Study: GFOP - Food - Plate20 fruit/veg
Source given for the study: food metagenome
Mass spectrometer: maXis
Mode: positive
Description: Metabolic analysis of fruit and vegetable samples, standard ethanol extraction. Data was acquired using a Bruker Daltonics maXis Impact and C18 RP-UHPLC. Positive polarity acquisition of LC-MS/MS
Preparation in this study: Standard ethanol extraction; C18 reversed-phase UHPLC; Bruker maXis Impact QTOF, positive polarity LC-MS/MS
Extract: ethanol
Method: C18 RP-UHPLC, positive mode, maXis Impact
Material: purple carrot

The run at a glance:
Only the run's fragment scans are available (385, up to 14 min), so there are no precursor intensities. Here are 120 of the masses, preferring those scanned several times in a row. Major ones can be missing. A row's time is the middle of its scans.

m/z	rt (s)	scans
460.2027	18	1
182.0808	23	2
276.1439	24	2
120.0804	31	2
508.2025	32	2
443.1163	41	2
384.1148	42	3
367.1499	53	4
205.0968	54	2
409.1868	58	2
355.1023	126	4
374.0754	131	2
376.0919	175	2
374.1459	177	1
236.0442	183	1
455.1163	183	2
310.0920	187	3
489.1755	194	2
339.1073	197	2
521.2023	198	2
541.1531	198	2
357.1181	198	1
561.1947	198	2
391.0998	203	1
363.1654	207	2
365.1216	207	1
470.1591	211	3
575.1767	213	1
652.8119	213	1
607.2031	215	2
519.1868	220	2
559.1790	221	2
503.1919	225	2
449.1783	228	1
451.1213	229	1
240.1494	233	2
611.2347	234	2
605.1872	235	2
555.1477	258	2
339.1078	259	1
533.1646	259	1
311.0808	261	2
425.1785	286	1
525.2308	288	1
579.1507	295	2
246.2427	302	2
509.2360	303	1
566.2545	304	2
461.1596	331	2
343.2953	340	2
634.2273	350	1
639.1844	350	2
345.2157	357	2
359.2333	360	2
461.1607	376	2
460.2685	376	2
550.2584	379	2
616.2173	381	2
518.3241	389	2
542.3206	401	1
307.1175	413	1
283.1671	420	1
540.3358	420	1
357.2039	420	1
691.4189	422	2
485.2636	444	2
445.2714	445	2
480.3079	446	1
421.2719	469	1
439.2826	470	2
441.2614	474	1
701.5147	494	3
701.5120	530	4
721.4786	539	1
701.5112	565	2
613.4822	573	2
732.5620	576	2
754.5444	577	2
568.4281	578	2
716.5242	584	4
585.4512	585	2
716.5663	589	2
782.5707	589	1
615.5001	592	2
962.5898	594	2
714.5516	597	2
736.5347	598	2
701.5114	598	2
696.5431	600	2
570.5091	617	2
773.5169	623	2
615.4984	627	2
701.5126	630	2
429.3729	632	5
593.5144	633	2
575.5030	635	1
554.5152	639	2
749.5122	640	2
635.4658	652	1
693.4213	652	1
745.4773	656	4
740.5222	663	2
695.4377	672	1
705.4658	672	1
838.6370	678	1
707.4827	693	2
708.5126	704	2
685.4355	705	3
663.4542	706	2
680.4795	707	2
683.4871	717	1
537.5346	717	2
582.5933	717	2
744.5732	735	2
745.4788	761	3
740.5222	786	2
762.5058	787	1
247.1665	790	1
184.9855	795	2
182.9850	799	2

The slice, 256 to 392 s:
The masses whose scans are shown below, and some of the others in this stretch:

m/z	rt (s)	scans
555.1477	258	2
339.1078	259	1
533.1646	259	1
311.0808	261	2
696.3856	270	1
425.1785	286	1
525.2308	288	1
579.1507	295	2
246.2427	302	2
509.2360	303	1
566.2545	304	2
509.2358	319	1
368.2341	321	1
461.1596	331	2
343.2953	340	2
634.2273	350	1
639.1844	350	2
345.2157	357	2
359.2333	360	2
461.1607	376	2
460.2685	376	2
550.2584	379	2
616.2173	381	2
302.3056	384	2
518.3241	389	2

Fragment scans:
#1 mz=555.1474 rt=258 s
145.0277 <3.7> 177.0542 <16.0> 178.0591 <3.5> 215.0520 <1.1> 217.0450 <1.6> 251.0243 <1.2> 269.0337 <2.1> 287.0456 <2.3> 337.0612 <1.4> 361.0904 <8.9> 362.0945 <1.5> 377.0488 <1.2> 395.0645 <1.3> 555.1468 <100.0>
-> C26H28NaO12+; most likely C26H28O12 as [M+Na]+. No structure assigned.
Peaks:
- 145.0277: C9H5O2+
- 177.0542: C10H9O3+
- 215.0520: C7H12NaO6+
- 555.1468: C26H28NaO12+ precursor
Structure candidates for C26H28O12 [M+Na]+, most likely first:
- COc1cc(C=CC(=O)OC2C(O)C(O)C(OC(=O)C=Cc3ccc(O)c(OC)c3)C(O)C2O)ccc1O (11%)
- COc1cc(C=CC(=O)OC2C(O)C(O)C(O)C(O)C2OC(=O)C=Cc2ccc(O)c(OC)c2)ccc1O (7%)
- COc1cc(C=CC(=O)OC2C(O)C(O)C(O)C(OC(=O)C=Cc3ccc(O)c(OC)c3)C2O)ccc1O (4%)
- not listed (78%)

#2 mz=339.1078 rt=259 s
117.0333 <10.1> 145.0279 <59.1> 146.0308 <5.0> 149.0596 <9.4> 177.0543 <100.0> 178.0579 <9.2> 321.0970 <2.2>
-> Tentatively HY-N2723, COc1cc(C=CC(=O)OCC2OC(O)C(O)C(O)C2O)ccc1O or a related isomer (C16H20O9, [M+H-H2O]+). Likely class: Cinnamic acids and derivatives.
Peaks:
- 117.0333: C8H5O+
- 145.0279: C9H5O2+
- 149.0596: C9H9O2+
- 177.0543: C10H9O3+
Structure candidates for C16H20O9 [M+H-H2O]+, most likely first:
- HY-N2723, COc1cc(C=CC(=O)OCC2OC(O)C(O)C(O)C2O)ccc1O (19%)
- Feruloyl Hexoside, COc1cc(C=CC(=O)OC2OC(CO)C(O)C(O)C2O)ccc1O (14%)
- not listed (67%)

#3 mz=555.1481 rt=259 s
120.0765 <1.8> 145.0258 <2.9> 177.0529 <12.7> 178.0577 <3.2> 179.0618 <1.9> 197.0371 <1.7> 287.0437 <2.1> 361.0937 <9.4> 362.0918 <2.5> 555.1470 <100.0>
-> C26H28NaO12+; most likely C26H28O12 as [M+Na]+. No structure assigned.
Peaks:
- 145.0258: C7H6NaO2+
- 177.0529: C8H10NaO3+
- 361.0937: C18H17O8+
- 555.1470: C26H28NaO12+ precursor
Structure candidates for C26H28O12 [M+Na]+, most likely first:
- COc1cc(C=CC(=O)OC2C(O)C(O)C(OC(=O)C=Cc3ccc(O)c(OC)c3)C(O)C2O)ccc1O (11%)
- COc1cc(C=CC(=O)OC2C(O)C(O)C(O)C(O)C2OC(=O)C=Cc2ccc(O)c(OC)c2)ccc1O (7%)
- COc1cc(C=CC(=O)OC2C(O)C(O)C(O)C(OC(=O)C=Cc3ccc(O)c(OC)c3)C2O)ccc1O (4%)
- not listed (78%)

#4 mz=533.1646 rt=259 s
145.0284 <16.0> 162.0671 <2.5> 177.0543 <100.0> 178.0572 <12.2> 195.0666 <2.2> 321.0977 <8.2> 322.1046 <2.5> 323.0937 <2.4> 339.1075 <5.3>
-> Comes out with scan 1, and the two masses fit one molecule, C26H28O12, as [M+Na]+ there and [M+H]+ here. The ion is then C26H29O12+.
Peaks:
- 145.0284: C9H5O2+
- 177.0543: C10H9O3+
- 321.0977: C16H17O7+
- 339.1075: C16H19O8+

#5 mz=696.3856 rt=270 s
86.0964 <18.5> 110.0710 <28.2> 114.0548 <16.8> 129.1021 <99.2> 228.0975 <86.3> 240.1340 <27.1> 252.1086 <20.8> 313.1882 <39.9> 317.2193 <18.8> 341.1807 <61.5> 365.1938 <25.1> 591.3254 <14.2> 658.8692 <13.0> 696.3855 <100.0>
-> Low-mass fragments fit 114.0548 C5H8NO2+, 110.0710 C5H8N3+, 86.0964 C5H12N+. Commonly read as 110.0710 (histidine immonium), 86.0964 (leucine or isoleucine immonium), though other structures fit.

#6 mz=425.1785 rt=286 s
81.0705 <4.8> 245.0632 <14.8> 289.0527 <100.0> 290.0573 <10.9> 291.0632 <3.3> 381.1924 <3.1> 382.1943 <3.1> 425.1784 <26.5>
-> C19H30NaO9+; most likely C19H30O9 as [M+Na]+. No structure assigned.
Peaks:
- 81.0705: C6H9+
- 245.0632: C8H14NaO7+
- 289.0527: C9H14NaO9+
- 425.1784: C19H30NaO9+ precursor

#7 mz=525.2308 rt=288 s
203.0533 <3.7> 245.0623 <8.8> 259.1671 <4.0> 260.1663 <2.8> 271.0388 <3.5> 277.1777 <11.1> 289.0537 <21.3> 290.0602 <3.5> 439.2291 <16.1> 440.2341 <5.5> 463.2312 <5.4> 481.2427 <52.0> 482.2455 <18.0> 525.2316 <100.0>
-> C24H38NaO11+; most likely C24H38O11 as [M+Na]+. No structure assigned.
Peaks:
- 203.0533: C6H12NaO6+
- 245.0623: C8H14NaO7+
- 259.1671: C15H24NaO2+
- 277.1777: C15H26NaO3+
- 439.2291: C21H36NaO8+
- 463.2312: C23H36NaO8+
- 481.2427: C23H38NaO9+
- 525.2316: C24H38NaO11+ precursor

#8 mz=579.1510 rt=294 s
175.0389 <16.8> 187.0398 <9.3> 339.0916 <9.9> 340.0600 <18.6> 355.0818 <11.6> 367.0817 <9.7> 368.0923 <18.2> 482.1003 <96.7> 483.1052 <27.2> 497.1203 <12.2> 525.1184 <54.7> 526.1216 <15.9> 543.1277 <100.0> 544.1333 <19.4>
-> C30H27O12+; most likely C30H26O12 as [M+H]+. No structure assigned.
Peaks:
- 175.0389: C10H7O3+
- 187.0398: C11H7O3+
- 355.0818: C19H15O7+
- 367.0817: C20H15O7+
- 482.1003: C28H18O8+•
- 497.1203: C29H21O8+
- 525.1184: C30H21O9+
- 543.1277: C30H23O10+
Structure candidates for C30H26O12 [M+H]+, most likely first:
- COc1cc(O)c(C(=O)O)c(-c2c(C)cc(O)c(O)c2-c2c(O)c(O)cc(C)c2-c2cc(OC)cc(O)c2C(=O)O)c1 (15%)
- COc1cc(C=CC(=O)O)cc(C(=Cc2cc(OC)c(O)c(-c3cc(C=CC(=O)O)cc(OC)c3O)c2)C(=O)O)c1O (13%)
- not listed (72%)

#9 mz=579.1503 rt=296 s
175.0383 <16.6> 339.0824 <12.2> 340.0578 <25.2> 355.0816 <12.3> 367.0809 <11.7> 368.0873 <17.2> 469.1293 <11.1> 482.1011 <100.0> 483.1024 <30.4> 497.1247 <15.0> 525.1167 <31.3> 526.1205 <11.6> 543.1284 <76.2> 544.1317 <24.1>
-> C30H27O12+; most likely C30H26O12 as [M+H]+. No structure assigned.
Peaks:
- 175.0383: C10H7O3+
- 340.0578: C18H12O7+•
- 355.0816: C19H15O7+
- 367.0809: C20H15O7+
- 368.0873: C20H16O7+•
- 469.1293: C28H21O7+
- 482.1011: C28H18O8+•
- 497.1247: C29H21O8+
- 525.1167: C30H21O9+
- 543.1284: C30H23O10+
Structure candidates for C30H26O12 [M+H]+, most likely first:
- COc1cc(O)c(C(=O)O)c(-c2c(C)cc(O)c(O)c2-c2c(O)c(O)cc(C)c2-c2cc(OC)cc(O)c2C(=O)O)c1 (15%)
- COc1cc(C=CC(=O)O)cc(C(=Cc2cc(OC)c(O)c(-c3cc(C=CC(=O)O)cc(OC)c3O)c2)C(=O)O)c1O (13%)
- not listed (72%)

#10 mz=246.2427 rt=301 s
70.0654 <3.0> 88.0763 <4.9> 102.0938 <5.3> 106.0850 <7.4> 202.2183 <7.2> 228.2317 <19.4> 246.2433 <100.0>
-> Ion formula C14H32NO2+; adduct and structure open.
Peaks:
- 228.2317: C14H30NO+
- 246.2433: C14H32NO2+ precursor

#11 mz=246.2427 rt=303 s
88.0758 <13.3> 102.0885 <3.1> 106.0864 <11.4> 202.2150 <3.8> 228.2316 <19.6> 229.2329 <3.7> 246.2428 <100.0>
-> Ion formula C14H32NO2+; adduct and structure open. Likely class: Fatty Acyls.
Peaks:
- 228.2316: C14H30NO+
- 246.2428: C14H32NO2+ precursor

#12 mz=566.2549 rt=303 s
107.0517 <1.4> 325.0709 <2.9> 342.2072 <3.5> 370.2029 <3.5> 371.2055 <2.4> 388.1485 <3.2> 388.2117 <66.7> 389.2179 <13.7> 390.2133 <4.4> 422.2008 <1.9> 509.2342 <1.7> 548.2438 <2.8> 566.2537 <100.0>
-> Ranked ion formulas (unconfirmed): C23H40N3O13+, score 0.21.

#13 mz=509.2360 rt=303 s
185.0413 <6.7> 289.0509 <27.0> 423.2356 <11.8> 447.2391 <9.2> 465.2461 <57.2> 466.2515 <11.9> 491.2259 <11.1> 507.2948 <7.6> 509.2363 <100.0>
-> C24H38NaO10+; most likely C24H38O10 as [M+Na]+. No structure assigned.
Peaks:
- 185.0413: C6H10NaO5+
- 423.2356: C21H36NaO7+
- 465.2461: C23H38NaO8+
- 491.2259: C24H36NaO9+
- 509.2363: C24H38NaO10+ precursor

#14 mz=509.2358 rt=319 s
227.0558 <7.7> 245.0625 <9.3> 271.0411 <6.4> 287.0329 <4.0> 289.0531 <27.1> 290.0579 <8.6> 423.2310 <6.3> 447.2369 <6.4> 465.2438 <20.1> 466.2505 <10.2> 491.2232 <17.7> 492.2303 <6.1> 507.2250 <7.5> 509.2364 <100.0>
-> C24H38NaO10+; most likely C24H38O10 as [M+Na]+. No structure assigned.
Peaks:
- 227.0558: C10H11O6+
- 245.0625: C8H14NaO7+
- 271.0411: C9H12NaO8+
- 289.0531: C9H14NaO9+
- 447.2369: C23H36NaO7+
- 465.2438: C23H38NaO8+
- 491.2232: C24H36NaO9+
- 492.2303: C24H37NaO9+•
- 509.2364: C24H38NaO10+ precursor

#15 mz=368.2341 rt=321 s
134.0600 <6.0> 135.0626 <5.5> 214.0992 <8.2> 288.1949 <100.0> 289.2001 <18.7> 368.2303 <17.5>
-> Ranked ion formulas (unconfirmed): C22H30N3O2+, score 0.09.

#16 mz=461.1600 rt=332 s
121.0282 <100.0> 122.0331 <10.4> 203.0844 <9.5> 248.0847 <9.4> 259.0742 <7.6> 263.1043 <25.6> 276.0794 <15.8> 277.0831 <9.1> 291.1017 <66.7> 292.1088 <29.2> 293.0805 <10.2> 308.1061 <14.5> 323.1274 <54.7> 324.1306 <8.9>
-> C27H25O7+; most likely C27H24O7 as [M+H]+. No structure assigned.
Peaks:
- 121.0282: C7H5O2+
- 203.0844: C16H11+
- 259.0742: C18H11O2+
- 276.0794: C18H12O3+•
- 291.1017: C19H15O3+
- 292.1088: C19H16O3+•
- 293.0805: C18H13O4+
- 323.1274: C20H19O4+

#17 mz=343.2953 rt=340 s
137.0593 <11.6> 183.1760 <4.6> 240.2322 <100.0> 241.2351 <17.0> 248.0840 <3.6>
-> Ion formula C19H39N2O3+; adduct and structure open.
Peaks:
- 137.0593: C8H9O2+
- 240.2322: C15H30NO+

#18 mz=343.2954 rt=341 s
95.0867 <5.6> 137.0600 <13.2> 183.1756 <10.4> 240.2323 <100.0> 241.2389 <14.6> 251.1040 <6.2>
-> Ion formula C19H39N2O3+; adduct and structure open. Likely class: Carboxylic acids and derivatives.
Peaks:
- 137.0600: C8H9O2+
- 240.2323: C15H30NO+

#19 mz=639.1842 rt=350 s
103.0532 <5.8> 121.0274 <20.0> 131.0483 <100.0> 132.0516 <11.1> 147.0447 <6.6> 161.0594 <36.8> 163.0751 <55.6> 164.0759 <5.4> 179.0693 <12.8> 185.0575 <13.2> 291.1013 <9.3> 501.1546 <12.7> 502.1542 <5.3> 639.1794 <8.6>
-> C34H32NaO11+; most likely C34H32O11 as [M+Na]+. No structure assigned.
Peaks:
- 103.0532: C8H7+
- 121.0274: C7H5O2+
- 131.0483: C9H7O+
- 147.0447: C9H7O2+
- 161.0594: C10H9O2+
- 163.0751: C10H11O2+
- 179.0693: C10H11O3+
- 185.0575: C10H10NaO2+
- 291.1013: C19H15O3+
- 639.1794: C34H32NaO11+ precursor
Structure candidates for C34H32O11 [M+Na]+, most likely first:
- COc1cc(C(O)C(COC(=O)c2ccc(O)cc2)Oc2ccc(C=CCOC(=O)c3ccc(O)cc3)cc2OC)ccc1O (in silico) (16%)
- COc1ccc(C(O)C(COC(=O)c2ccc(O)cc2)Oc2ccc(C=CCOC(=O)c3ccc(O)cc3)cc2OC)cc1O (in silico) (8%)
- not listed (76%)

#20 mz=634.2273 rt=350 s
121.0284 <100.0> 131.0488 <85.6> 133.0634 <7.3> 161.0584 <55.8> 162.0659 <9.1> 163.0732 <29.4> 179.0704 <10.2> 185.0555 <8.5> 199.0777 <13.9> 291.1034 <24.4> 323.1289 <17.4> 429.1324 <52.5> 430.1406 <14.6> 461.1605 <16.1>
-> Appears at about the same time as scan 19, and together they fit one molecule, C34H32O11, as [M+Na]+ there and [M+NH4]+ here. So this ion is probably C34H36NO11+.
Peaks:
- 121.0284: C7H5O2+
- 131.0488: C9H7O+
- 179.0704: C10H11O3+
- 291.1034: C22H13N+•
- 323.1289: C20H19O4+
- 429.1324: C26H21O6+
- 430.1406: C26H22O6+•
- 461.1605: C27H25O7+

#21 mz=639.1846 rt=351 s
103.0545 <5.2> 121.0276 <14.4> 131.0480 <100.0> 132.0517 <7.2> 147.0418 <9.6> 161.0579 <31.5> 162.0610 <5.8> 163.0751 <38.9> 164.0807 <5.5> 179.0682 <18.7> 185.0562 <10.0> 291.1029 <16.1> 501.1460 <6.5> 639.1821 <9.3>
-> C34H32NaO11+; most likely C34H32O11 as [M+Na]+. No structure assigned. Likely class: Furanoid lignans.
Peaks:
- 103.0545: C8H7+
- 121.0276: C7H5O2+
- 131.0480: C9H7O+
- 147.0418: C7H8NaO2+
- 161.0579: C8H10NaO2+
- 163.0751: C10H11O2+
- 179.0682: C8H12NaO3+
- 185.0562: C10H10NaO2+
- 291.1029: C19H15O3+
- 639.1821: C34H32NaO11+ precursor
Structure candidates for C34H32O11 [M+Na]+, most likely first:
- COc1cc(C(O)C(COC(=O)c2ccc(O)cc2)Oc2ccc(C=CCOC(=O)c3ccc(O)cc3)cc2OC)ccc1O (in silico) (16%)
- COc1ccc(C(O)C(COC(=O)c2ccc(O)cc2)Oc2ccc(C=CCOC(=O)c3ccc(O)cc3)cc2OC)cc1O (in silico) (8%)
- not listed (76%)

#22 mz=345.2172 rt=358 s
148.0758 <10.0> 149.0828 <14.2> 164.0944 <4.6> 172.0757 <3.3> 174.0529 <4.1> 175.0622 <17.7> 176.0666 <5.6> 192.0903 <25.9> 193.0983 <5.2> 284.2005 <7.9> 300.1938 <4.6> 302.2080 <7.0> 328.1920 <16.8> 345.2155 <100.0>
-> Formula only (level 4): C20H28N2O3, [M+H]+.
Peaks:
- 148.0758: C9H10NO+
- 149.0828: C9H11NO+•
- 164.0944: C9H12N2O+•
- 172.0757: C11H10NO+
- 175.0622: C10H9NO2+•
- 192.0903: C10H12N2O2+•
- 284.2005: C19H26NO+
- 300.1938: C19H26NO2+
- 328.1920: C20H26NO3+
- 345.2155: C20H29N2O3+ precursor

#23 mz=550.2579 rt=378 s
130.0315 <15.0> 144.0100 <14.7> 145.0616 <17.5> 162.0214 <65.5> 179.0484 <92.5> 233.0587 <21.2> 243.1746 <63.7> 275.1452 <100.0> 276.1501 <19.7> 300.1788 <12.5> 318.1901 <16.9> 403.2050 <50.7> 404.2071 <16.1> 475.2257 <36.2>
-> C27H40N3O7S+; most likely C27H39N3O7S as [M+H]+. No structure assigned. Likely class: Carboxylic acids and derivatives.
Peaks:
- 130.0315: C5H8NOS+
- 145.0616: C5H9N2O3+
- 162.0214: C5H8NO3S+
- 243.1746: C17H23O+
- 275.1452: C17H23OS+
- 403.2050: C22H31N2O3S+
- 475.2257: C25H35N2O5S+

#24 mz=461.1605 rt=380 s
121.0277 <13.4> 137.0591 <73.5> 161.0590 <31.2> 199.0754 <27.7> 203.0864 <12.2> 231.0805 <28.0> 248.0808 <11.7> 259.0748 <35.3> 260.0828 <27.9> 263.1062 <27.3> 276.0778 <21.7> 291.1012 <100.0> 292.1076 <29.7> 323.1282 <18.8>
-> C27H25O7+; most likely C27H24O7 as [M+H]+. No structure assigned.
Peaks:
- 121.0277: C7H5O2+
- 137.0591: C8H9O2+
- 161.0590: C10H9O2+
- 199.0754: C13H11O2+
- 203.0864: C16H11+
- 231.0805: C17H11O+
- 259.0748: C18H11O2+
- 260.0828: C18H12O2+•
- 263.1062: C18H15O2+
- 276.0778: C18H12O3+•
- 291.1012: C19H15O3+
- 323.1282: C20H19O4+

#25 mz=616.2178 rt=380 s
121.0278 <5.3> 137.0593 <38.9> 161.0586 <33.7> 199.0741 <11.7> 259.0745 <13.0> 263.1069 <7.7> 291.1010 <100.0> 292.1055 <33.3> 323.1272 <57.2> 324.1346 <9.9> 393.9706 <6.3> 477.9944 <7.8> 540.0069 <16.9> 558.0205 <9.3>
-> Likely Quiquesetinerviusin a, COc1cc(C2Oc3c(OC)cc(C=CCOC(=O)c4ccc(O)cc4)cc3C2COC(=O)c2ccc(O)cc2)ccc1O (C34H30O10, [M+NH4]+).
Peaks:
- 121.0278: C7H5O2+
- 137.0593: C8H9O2+
- 199.0741: C13H11O2+
- 259.0745: C18H11O2+
- 263.1069: C18H15O2+
- 291.1010: C19H15O3+
- 323.1272: C20H19O4+
Structure candidates for C34H30O10 [M+NH4]+, most likely first:
- Quiquesetinerviusin a, COc1cc(C2Oc3c(OC)cc(C=CCOC(=O)c4ccc(O)cc4)cc3C2COC(=O)c2ccc(O)cc2)ccc1O (74%)
- not listed (26%)

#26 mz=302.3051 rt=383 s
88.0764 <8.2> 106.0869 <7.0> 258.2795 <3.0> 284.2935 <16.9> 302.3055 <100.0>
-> Ion formula C18H40NO2+; adduct and structure open.
Peaks:
- 258.2795: C16H36NO+
- 284.2935: C18H38NO+
- 302.3055: C18H40NO2+ precursor

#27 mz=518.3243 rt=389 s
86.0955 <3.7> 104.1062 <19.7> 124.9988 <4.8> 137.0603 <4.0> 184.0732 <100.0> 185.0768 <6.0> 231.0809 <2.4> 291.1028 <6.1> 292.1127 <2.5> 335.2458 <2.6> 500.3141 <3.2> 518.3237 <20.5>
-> Fragments are those of a lysophosphatidylcholine. Mass fits LPC 18:3, C26H48NO7P, as [M+H]+.
Peaks:
- 104.1062: C5H14NO+
- 124.9988: C2H6O4P+
- 184.0732: C5H15NO4P+
- 518.3237: C26H49NO7P+ precursor

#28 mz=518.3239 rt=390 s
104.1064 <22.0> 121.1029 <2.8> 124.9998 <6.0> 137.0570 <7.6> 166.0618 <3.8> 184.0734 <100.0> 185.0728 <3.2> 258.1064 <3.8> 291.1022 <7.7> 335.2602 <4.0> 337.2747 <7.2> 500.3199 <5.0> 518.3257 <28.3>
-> LPC 18:3, C26H48NO7P, [M+H]+; lysophosphatidylcholine by its class-specific fragments. Double-bond position and branching are not determined.
Peaks:
- 104.1064: C5H14NO+
- 124.9998: C2H6O4P+
- 184.0734: C5H15NO4P+
- 337.2747: C21H37O3+
- 518.3257: C26H49NO7P+ precursor

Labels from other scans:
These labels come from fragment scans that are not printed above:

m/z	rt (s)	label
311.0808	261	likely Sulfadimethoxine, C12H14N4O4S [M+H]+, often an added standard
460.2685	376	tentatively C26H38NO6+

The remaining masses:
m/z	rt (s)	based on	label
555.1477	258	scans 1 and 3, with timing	probably [M+Na]+ of the molecule that gives 533.1646 (C26H28O12)
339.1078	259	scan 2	tentatively HY-N2723 or an isomer, C16H20O9 [M+H-H2O]+
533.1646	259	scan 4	probably C26H28O12 [M+H]+
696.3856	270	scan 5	unlabelled
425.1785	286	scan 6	probably C19H30O9 [M+Na]+
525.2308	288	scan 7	probably C24H38O11 [M+Na]+
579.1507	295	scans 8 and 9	probably C30H26O12 [M+H]+
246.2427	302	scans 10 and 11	C14H32NO2+
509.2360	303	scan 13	probably C24H38O10 [M+Na]+
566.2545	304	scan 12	unlabelled
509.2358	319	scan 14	probably C24H38O10 [M+Na]+
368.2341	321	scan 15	unlabelled
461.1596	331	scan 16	probably C27H24O7 [M+H]+
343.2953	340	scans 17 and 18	C19H39N2O3+
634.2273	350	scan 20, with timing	probably [M+NH4]+ of the molecule that gives 639.1844 (C34H32O11)
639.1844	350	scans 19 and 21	probably C34H32O11 [M+Na]+
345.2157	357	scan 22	probably C20H28N2O3 [M+H]+
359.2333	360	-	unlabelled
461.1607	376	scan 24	probably C27H24O7 [M+H]+
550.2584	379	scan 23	probably C27H39N3O7S [M+H]+
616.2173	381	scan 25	likely Quiquesetinerviusin a, C34H30O10 [M+NH4]+
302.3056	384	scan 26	C18H40NO2+
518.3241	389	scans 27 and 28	LPC 18:3, C26H48NO7P [M+H]+

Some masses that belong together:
- At 259 s, 2 masses probably come from one molecule, C26H28O12: 533.1646 [M+H]+ and 555.1477 [M+Na]+.
- At 350 s, 2 masses probably come from one molecule, C34H32O11: 639.1844 [M+Na]+ and 634.2273 [M+NH4]+.